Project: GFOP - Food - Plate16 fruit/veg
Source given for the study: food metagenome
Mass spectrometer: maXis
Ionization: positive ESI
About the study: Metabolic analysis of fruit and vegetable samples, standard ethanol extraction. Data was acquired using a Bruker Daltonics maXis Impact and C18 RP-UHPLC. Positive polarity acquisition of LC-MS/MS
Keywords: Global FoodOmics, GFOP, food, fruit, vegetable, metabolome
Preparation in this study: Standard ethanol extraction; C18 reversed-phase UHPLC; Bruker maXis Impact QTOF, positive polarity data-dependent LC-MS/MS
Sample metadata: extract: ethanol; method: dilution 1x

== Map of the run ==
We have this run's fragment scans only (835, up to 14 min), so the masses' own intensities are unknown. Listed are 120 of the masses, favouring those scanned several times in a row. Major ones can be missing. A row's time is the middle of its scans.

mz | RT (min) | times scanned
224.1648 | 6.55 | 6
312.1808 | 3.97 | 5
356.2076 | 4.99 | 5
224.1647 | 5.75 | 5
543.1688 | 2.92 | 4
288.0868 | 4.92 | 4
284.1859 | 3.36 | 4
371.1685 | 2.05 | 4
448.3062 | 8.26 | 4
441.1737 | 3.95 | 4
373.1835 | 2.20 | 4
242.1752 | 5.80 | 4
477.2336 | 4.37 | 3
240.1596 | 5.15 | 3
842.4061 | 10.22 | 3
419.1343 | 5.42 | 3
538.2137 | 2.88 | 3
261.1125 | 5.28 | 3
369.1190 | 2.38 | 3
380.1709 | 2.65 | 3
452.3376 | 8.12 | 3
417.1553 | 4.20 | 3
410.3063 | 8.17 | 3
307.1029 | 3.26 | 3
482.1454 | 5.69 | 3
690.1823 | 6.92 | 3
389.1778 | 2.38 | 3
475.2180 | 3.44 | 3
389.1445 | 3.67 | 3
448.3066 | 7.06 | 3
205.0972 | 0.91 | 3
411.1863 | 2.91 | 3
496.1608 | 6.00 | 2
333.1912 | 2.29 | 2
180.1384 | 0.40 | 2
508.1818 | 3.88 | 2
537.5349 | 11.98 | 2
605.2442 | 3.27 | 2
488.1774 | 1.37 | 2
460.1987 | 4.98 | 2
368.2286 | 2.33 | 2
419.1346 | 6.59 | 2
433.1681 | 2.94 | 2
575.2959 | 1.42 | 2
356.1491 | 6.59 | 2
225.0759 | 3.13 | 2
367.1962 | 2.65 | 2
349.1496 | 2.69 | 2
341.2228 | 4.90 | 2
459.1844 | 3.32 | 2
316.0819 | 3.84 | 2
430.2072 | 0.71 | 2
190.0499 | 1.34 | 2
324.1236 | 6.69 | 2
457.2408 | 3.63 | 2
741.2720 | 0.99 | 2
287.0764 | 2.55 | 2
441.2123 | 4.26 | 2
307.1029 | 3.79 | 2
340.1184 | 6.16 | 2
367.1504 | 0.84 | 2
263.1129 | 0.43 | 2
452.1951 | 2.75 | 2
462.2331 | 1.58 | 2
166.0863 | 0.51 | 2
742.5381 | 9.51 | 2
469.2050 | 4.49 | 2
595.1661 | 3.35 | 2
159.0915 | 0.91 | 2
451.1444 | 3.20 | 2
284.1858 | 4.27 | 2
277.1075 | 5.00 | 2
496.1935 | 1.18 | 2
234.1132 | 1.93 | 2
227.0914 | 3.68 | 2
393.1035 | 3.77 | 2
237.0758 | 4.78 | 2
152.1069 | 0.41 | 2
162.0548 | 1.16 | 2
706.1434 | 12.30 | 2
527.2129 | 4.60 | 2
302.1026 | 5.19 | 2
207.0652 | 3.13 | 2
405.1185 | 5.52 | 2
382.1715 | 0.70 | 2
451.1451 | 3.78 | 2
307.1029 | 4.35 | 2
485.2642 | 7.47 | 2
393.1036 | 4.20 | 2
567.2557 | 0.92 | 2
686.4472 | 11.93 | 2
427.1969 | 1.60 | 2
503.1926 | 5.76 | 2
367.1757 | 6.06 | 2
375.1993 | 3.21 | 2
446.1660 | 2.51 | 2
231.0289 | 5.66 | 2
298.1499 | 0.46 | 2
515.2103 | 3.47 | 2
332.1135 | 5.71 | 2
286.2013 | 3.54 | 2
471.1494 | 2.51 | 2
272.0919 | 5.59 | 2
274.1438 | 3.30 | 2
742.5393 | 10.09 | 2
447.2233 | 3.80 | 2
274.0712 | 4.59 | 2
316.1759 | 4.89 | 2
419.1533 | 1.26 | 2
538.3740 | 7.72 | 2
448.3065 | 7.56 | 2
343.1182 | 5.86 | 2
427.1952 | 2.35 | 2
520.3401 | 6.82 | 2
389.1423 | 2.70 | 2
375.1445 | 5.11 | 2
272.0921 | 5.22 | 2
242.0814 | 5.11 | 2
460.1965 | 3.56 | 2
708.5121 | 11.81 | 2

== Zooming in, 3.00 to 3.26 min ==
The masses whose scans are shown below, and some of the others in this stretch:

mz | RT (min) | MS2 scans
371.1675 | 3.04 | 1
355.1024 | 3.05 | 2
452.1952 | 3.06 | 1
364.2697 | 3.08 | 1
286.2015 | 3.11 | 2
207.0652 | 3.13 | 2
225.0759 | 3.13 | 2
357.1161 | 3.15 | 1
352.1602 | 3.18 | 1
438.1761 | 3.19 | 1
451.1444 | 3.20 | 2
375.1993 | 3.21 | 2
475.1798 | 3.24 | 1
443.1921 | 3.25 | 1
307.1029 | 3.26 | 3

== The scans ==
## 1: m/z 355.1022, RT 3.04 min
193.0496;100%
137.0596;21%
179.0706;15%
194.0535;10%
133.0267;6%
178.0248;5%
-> [M+H]+ of C16H18O9; a weak lead is Scopolin, COc1cc2ccc(=O)oc2cc1OC1OC(CO)C(O)C(O)C1O or something close to it. Confidence 0.62.
Assigned peaks: m/z 137.0596 C8H9O2+ | m/z 179.0706 C10H11O3+ | m/z 193.0496 C10H9O4+

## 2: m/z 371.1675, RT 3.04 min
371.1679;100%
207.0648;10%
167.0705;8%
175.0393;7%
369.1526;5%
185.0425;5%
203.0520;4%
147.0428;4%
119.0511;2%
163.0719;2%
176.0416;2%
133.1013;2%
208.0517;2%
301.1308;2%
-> Likely formula C16H28O8 ([M+Na]+, ion C16H28NaO8+). Confidence 0.80.
Assigned peaks: m/z 133.1013 C10H13+ | m/z 163.0719 C8H12NaO2+ | m/z 167.0705 C9H11O3+ | m/z 175.0393 C10H7O3+ | m/z 185.0425 C6H10NaO5+ | m/z 203.0520 C6H12NaO6+ | m/z 371.1679 C16H28NaO8+ (precursor)

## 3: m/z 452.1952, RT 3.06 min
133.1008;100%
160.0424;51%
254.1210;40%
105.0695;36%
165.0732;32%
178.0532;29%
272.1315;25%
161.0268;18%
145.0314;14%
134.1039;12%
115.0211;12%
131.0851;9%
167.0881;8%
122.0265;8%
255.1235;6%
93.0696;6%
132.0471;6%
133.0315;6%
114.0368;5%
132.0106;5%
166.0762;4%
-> Best ion formula, uncertain: C19H34NO9S+. Confidence 0.69.
Assigned peaks: m/z 93.0696 C7H9+ | m/z 105.0695 C8H9+ | m/z 114.0368 C5H8NS+ | m/z 115.0211 C5H7OS+ | m/z 122.0265 C3H8NO2S+ | m/z 131.0851 C10H11+ | m/z 132.0106 C4H6NO2S+ | m/z 132.0471 C5H10NOS+ | m/z 133.0315 C5H9O2S+ | m/z 133.1008 C10H13+ | m/z 145.0314 C6H9O2S+ | m/z 160.0424 C6H10NO2S+ | m/z 161.0268 C6H9O3S+ | m/z 165.0732 C10H13S+ | m/z 167.0881 C10H15S+ | m/z 178.0532 C6H12NO3S+ | m/z 254.1210 C13H20NO2S+ | m/z 272.1315 C13H22NO3S+

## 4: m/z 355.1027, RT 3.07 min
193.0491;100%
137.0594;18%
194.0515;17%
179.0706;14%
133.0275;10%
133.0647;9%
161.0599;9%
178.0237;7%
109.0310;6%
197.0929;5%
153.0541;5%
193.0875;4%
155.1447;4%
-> [M+H]+ of C16H18O9; a weak lead is Scopolin, COc1cc2ccc(=O)oc2cc1OC1OC(CO)C(O)C(O)C1O or something close to it. Confidence 0.59.
Assigned peaks: m/z 133.0275 C8H5O2+ | m/z 133.0647 C9H9O+ | m/z 137.0594 C8H9O2+ | m/z 153.0541 C8H9O3+ | m/z 161.0599 C10H9O2+ | m/z 179.0706 C10H11O3+ | m/z 193.0491 C10H9O4+

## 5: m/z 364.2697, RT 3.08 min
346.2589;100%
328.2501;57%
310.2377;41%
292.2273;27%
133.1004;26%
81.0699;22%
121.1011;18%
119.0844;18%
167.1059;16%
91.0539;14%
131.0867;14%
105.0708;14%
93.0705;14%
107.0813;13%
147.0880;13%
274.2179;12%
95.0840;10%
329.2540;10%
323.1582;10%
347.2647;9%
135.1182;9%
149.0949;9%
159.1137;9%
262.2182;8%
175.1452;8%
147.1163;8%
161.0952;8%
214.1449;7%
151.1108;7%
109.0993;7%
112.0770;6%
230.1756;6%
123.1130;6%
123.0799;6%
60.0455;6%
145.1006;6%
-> Likely formula C18H37NO6 ([M+H]+, ion C18H38NO6+). Confidence 0.97.
Assigned peaks: m/z 81.0699 C6H9+ | m/z 91.0539 C7H7+ | m/z 93.0705 C7H9+ | m/z 121.1011 C9H13+ | m/z 123.0799 C8H11O+ | m/z 133.1004 C10H13+ | m/z 145.1006 C11H13+ | m/z 147.1163 C11H15+ | m/z 151.1108 C10H15O+ | m/z 161.0952 C11H13O+ | m/z 167.1059 C10H15O2+ | m/z 230.1756 C12H24NO3+ | m/z 292.2273 C18H30NO2+ | m/z 310.2377 C18H32NO3+ loss of 3 H2O | m/z 346.2589 C18H36NO5+ loss of H2O
Chance of each structure for C18H37NO6 [M+H]+: OCCCC(O)CCCCCCCCC(O)C1NC(CO)C(O)C1O 23% | OCCCC(O)C(O)CCCCCCCCC1NC(CO)C(O)C1O 3% | OCCCCC(O)CCC(O)CCCCCC1NC(CO)C(O)C1O (in silico) 3% | OCCCCC(O)CCCCCCCC(O)C1NC(CO)C(O)C1O (in silico) 3% | other 68%

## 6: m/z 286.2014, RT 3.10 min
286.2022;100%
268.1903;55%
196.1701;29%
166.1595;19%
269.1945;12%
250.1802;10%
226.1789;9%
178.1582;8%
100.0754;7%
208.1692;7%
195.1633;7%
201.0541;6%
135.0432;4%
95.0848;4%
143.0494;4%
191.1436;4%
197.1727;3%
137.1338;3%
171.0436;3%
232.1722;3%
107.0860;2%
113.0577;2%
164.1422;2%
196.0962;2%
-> Composition C15H28NO4+; not identified further. Confidence 0.98.
Assigned peaks: m/z 95.0848 C7H11+ | m/z 100.0754 C5H10NO+ | m/z 107.0860 C8H11+ | m/z 135.0432 C8H7O2+ | m/z 143.0494 C10H7O+ | m/z 166.1595 C11H20N+ | m/z 178.1582 C12H20N+ | m/z 191.1436 C13H19O+ | m/z 196.1701 C12H22NO+ loss of C3H6O3 | m/z 208.1692 C13H22NO+ loss of C2H6O3 | m/z 250.1802 C15H24NO2+ loss of 2 H2O | m/z 268.1903 C15H26NO3+ loss of H2O | m/z 286.2022 C15H28NO4+ (precursor)

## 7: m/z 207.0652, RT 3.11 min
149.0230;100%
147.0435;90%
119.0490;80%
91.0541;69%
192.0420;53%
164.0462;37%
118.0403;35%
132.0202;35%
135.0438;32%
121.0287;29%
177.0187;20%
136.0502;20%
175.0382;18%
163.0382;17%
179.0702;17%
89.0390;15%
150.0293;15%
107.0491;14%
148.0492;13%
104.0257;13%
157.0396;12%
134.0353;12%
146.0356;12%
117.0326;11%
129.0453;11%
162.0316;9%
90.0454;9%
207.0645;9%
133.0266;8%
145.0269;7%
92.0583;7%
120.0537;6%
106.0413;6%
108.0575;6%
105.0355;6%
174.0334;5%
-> Composition C11H11O4+; not identified further. Confidence 1.00.
Assigned peaks: m/z 89.0390 C7H5+ | m/z 91.0541 C7H7+ | m/z 104.0257 C7H4O+• | m/z 107.0491 C7H7O+ | m/z 117.0326 C8H5O+ loss of C3H6O3 | m/z 118.0403 C8H6O+• | m/z 119.0490 C8H7O+ loss of C3H4O3 | m/z 121.0287 C7H5O2+ loss of C4H6O2 | m/z 134.0353 C8H6O2+• | m/z 135.0438 C8H7O2+ loss of C3H4O2 | m/z 146.0356 C9H6O2+• | m/z 147.0435 C9H7O2+ loss of C2H4O2 | m/z 149.0230 C8H5O3+ loss of C3H6O | m/z 163.0382 C9H7O3+ loss of C2H4O | m/z 164.0462 C9H8O3+• | m/z 175.0382 C10H7O3+ loss of CH4O | m/z 177.0187 C9H5O4+ loss of C2H6 | m/z 179.0702 C10H11O3+ loss of CO | m/z 192.0420 C10H8O4+• | m/z 207.0645 C11H11O4+ (precursor)

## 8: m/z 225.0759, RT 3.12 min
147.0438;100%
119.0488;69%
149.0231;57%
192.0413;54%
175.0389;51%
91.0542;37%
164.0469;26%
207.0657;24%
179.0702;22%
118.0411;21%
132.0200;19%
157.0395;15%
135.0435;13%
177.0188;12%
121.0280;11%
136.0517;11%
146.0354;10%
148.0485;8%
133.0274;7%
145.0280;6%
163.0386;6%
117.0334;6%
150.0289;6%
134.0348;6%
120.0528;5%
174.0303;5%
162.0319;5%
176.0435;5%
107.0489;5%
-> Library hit: Sinapic acid; C11H12O5; [M+H]+; COc1cc(C=CC(=O)O)cc(OC)c1O.
Assigned peaks: m/z 91.0542 C7H7+ benzyl/tropylium | m/z 107.0489 C7H7O+ | m/z 117.0334 C8H5O+ | m/z 118.0411 C8H6O+• | m/z 119.0488 C8H7O+ | m/z 121.0280 C7H5O2+ | m/z 135.0435 C8H7O2+ loss of C3H6O3 | m/z 145.0280 C9H5O2+ | m/z 147.0438 C9H7O2+ coumaroyl acylium | m/z 149.0231 C8H5O3+ loss of C3H8O2 | m/z 163.0386 C9H7O3+ caffeoyl acylium | m/z 164.0469 C9H8O3+• | m/z 175.0389 C10H7O3+ | m/z 177.0188 C9H5O4+ | m/z 179.0702 C10H11O3+ loss of CH2O2 | m/z 192.0413 C10H8O4+• | m/z 207.0657 C11H11O4+ loss of H2O

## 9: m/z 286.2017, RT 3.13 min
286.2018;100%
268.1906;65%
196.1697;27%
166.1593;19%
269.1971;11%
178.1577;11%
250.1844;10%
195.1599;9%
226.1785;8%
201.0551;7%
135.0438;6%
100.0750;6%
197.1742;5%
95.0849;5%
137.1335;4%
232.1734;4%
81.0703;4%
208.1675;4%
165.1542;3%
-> Composition C15H28NO4+; not identified further. Confidence 0.98.
Assigned peaks: m/z 81.0703 C6H9+ | m/z 95.0849 C7H11+ | m/z 100.0750 C5H10NO+ | m/z 135.0438 C8H7O2+ | m/z 166.1593 C11H20N+ | m/z 196.1697 C12H22NO+ loss of C3H6O3 | m/z 268.1906 C15H26NO3+ loss of H2O | m/z 286.2018 C15H28NO4+ (precursor)

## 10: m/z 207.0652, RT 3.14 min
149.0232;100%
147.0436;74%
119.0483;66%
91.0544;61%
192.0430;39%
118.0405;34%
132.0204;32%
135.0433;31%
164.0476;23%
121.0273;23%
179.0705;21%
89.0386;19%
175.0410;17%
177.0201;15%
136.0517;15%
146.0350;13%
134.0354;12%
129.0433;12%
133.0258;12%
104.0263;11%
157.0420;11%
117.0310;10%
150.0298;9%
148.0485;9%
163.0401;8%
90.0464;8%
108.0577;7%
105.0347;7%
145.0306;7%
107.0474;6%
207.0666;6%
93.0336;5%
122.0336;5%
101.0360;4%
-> Comes out with scan 8, and together they fit one molecule, C11H12O5, as [M+H]+ there and [M+H-H2O]+ here. Tentatively Sinapic acid, COc1cc(C=CC(=O)O)cc(OC)c1O (C11H12O5, [M+H-H2O]+). Confidence 0.70.
Assigned peaks: m/z 89.0386 C7H5+ | m/z 91.0544 C7H7+ | m/z 93.0336 C6H5O+ | m/z 104.0263 C7H4O+• | m/z 118.0405 C8H6O+• | m/z 119.0483 C8H7O+ loss of C3H4O3 | m/z 121.0273 C7H5O2+ loss of C4H6O2 | m/z 134.0354 C8H6O2+• | m/z 135.0433 C8H7O2+ loss of C3H4O2 | m/z 136.0517 C8H8O2+• | m/z 147.0436 C9H7O2+ loss of C2H4O2 | m/z 149.0232 C8H5O3+ loss of C3H6O | m/z 164.0476 C9H8O3+• | m/z 179.0705 C10H11O3+ loss of CO | m/z 207.0666 C11H11O4+ (precursor)
Chance of each structure for C11H12O5 [M+H-H2O]+: Sinapic acid, COc1cc(C=CC(=O)O)cc(OC)c1O 70% | other 30%

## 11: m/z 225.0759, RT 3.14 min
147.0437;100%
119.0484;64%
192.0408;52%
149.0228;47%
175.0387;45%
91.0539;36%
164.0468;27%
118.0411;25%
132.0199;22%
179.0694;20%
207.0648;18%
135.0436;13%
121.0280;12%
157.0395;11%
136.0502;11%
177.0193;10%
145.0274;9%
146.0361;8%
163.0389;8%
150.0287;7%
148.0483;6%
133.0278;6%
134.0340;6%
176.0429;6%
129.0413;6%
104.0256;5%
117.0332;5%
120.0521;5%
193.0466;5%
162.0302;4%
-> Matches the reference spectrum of Sinapic acid. Formula C11H12O5, ion [M+H]+, structure Oc1c(OC)cc(C=CC(=O)O)cc1OC.
Assigned peaks: m/z 91.0539 C7H7+ benzyl/tropylium | m/z 117.0332 C8H5O+ | m/z 118.0411 C8H6O+• | m/z 119.0484 C8H7O+ | m/z 121.0280 C7H5O2+ | m/z 135.0436 C8H7O2+ loss of C3H6O3 | m/z 145.0274 C9H5O2+ | m/z 147.0437 C9H7O2+ coumaroyl acylium | m/z 149.0228 C8H5O3+ loss of C3H8O2 | m/z 163.0389 C9H7O3+ caffeoyl acylium | m/z 164.0468 C9H8O3+• | m/z 175.0387 C10H7O3+ | m/z 179.0694 C10H11O3+ loss of CH2O2 | m/z 192.0408 C10H8O4+• | m/z 207.0648 C11H11O4+ loss of H2O

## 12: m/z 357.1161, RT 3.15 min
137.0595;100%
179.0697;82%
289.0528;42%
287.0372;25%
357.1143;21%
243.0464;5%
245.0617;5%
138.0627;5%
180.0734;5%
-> Best ion formula, uncertain: C14H22NaO9+. This ion alone may not settle the call. Confidence 0.68.
Assigned peaks: m/z 137.0595 C8H9O2+ | m/z 179.0697 C10H11O3+ | m/z 243.0464 C8H12NaO7+ | m/z 287.0372 C9H12NaO9+ loss of C5H10 | m/z 289.0528 C9H14NaO9+ loss of C5H8 | m/z 357.1143 C14H22NaO9+ (precursor)

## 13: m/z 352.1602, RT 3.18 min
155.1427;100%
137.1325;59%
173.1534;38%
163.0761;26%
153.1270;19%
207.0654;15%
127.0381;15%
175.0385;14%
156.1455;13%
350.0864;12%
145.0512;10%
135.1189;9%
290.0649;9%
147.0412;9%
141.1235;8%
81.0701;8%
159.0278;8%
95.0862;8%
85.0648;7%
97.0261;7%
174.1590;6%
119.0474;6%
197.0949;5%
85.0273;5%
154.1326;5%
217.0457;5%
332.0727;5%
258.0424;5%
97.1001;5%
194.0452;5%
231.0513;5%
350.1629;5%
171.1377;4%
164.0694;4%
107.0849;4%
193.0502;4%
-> Best ion formula, uncertain: C14H26NO9+. This scan alone may not settle the call. Confidence 0.76.
Assigned peaks: m/z 81.0701 C6H9+ | m/z 85.0648 C5H9O+ | m/z 95.0862 C7H11+ | m/z 107.0849 C8H11+ | m/z 127.0381 C6H7O3+ | m/z 137.1325 C10H17+ | m/z 145.0512 C9H7NO+• | m/z 153.1270 C10H17O+ | m/z 155.1427 C10H19O+ | m/z 159.0278 C6H7O5+ | m/z 163.0761 C10H11O2+ | m/z 171.1377 C10H19O2+ | m/z 173.1534 C10H21O2+ | m/z 175.0385 C10H7O3+ | m/z 193.0502 C10H9O4+ | m/z 207.0654 C11H11O4+
Chance of each structure for C14H25NO9 [M+H]+: COC1OC(COC(=O)CNC(=O)OC(C)(C)C)C(O)C(O)C1O 14% | other 86%

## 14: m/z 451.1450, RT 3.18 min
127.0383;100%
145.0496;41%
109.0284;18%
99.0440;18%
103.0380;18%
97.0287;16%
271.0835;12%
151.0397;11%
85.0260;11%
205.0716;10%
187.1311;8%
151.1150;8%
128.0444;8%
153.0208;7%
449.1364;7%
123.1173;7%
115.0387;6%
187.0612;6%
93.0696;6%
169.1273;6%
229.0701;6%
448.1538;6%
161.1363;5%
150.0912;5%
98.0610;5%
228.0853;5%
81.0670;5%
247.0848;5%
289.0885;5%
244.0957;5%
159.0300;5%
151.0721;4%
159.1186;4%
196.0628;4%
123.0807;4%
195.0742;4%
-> Composition C18H27O13+; not identified further. Confidence 0.98.
Assigned peaks: m/z 93.0696 C7H9+ | m/z 97.0287 C5H5O2+ | m/z 99.0440 C5H7O2+ | m/z 103.0380 C4H7O3+ | m/z 109.0284 C6H5O2+ | m/z 115.0387 C5H7O3+ | m/z 123.0807 C8H11O+ | m/z 123.1173 C9H15+ | m/z 127.0383 C6H7O3+ | m/z 145.0496 C6H9O4+ | m/z 151.0397 C8H7O3+ | m/z 229.0701 C10H13O6+

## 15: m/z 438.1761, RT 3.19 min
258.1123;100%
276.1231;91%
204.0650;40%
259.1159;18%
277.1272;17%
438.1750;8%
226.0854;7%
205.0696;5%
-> Likely formula C21H27NO9 ([M+H]+, ion C21H28NO9+). Confidence 0.96.
Assigned peaks: m/z 204.0650 C11H10NO3+ | m/z 226.0854 C14H12NO2+ | m/z 258.1123 C15H16NO3+ | m/z 276.1231 C15H18NO4+ | m/z 438.1750 C21H28NO9+ (precursor)

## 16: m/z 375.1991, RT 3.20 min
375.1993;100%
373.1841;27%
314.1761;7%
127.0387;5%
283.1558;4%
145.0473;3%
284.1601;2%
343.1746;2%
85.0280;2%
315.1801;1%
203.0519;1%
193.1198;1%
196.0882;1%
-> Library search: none. Formula candidates: C16H32NaO8+, score 0.12. Low-mass fragments fit 127.0387 C6H7O3+, 85.0280 C4H5O2+.

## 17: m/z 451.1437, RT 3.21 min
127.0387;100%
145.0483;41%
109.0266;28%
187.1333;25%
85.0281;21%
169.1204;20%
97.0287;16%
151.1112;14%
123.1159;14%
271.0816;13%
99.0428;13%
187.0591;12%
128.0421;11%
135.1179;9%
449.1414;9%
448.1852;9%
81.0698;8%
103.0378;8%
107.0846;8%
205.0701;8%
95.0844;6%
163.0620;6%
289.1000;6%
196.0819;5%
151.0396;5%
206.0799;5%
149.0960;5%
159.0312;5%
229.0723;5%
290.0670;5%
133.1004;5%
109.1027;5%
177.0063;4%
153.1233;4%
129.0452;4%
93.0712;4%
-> Best ion formula, uncertain: C18H27O13+. This scan alone may not settle the call. Confidence 0.62.
Assigned peaks: m/z 81.0698 C6H9+ | m/z 85.0281 C4H5O2+ | m/z 97.0287 C5H5O2+ | m/z 107.0846 C8H11+ | m/z 123.1159 C9H15+ | m/z 127.0387 C6H7O3+ | m/z 133.1004 C10H13+ | m/z 149.0960 C10H13O+ | m/z 151.0396 C8H7O3+ | m/z 151.1112 C10H15O+ | m/z 187.0591 C8H11O5+ | m/z 187.1333 C10H19O3+ | m/z 205.0701 C8H13O6+ | m/z 271.0816 C12H15O7+

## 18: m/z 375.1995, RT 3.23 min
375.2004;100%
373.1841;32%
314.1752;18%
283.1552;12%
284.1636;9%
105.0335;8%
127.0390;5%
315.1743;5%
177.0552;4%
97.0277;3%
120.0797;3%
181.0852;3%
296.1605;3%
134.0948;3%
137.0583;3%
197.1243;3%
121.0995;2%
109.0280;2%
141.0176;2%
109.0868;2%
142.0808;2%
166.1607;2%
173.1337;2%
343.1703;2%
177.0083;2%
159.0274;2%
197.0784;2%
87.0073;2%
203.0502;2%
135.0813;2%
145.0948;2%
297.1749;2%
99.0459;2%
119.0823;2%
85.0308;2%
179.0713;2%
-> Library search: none. No formula scored well. Low-mass fragments fit 127.0390 C6H7O3+, 109.0280 C6H5O2+, 87.0073 C3H3O3+.

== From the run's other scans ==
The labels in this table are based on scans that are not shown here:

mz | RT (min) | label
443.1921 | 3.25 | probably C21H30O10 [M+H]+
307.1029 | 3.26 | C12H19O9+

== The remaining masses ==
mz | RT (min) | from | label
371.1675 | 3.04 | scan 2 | probably C16H28O8 [M+Na]+
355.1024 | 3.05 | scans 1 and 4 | tentatively Scopolin or an isomer, C16H18O9 [M+H]+
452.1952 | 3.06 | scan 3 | tentatively C19H34NO9S+
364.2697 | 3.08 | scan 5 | probably C18H37NO6 [M+H]+
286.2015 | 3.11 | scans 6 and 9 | C15H28NO4+
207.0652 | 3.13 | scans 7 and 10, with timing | probably [M+H-H2O]+ of the molecule that gives 225.0759 (putatively Sinapic acid)
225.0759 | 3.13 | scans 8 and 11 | putatively Sinapic acid, C11H12O5 [M+H]+
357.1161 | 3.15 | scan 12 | tentatively C14H22NaO9+
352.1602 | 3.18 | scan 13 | tentatively C14H26NO9+
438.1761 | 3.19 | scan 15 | probably C21H27NO9 [M+H]+
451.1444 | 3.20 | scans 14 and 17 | C18H27O13+
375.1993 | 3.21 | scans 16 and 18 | unassigned
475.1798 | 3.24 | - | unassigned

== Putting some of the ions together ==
- At 3.13 min, 2 masses probably come from one molecule, putatively Sinapic acid (C11H12O5): 225.0759 [M+H]+ and 207.0652 [M+H-H2O]+.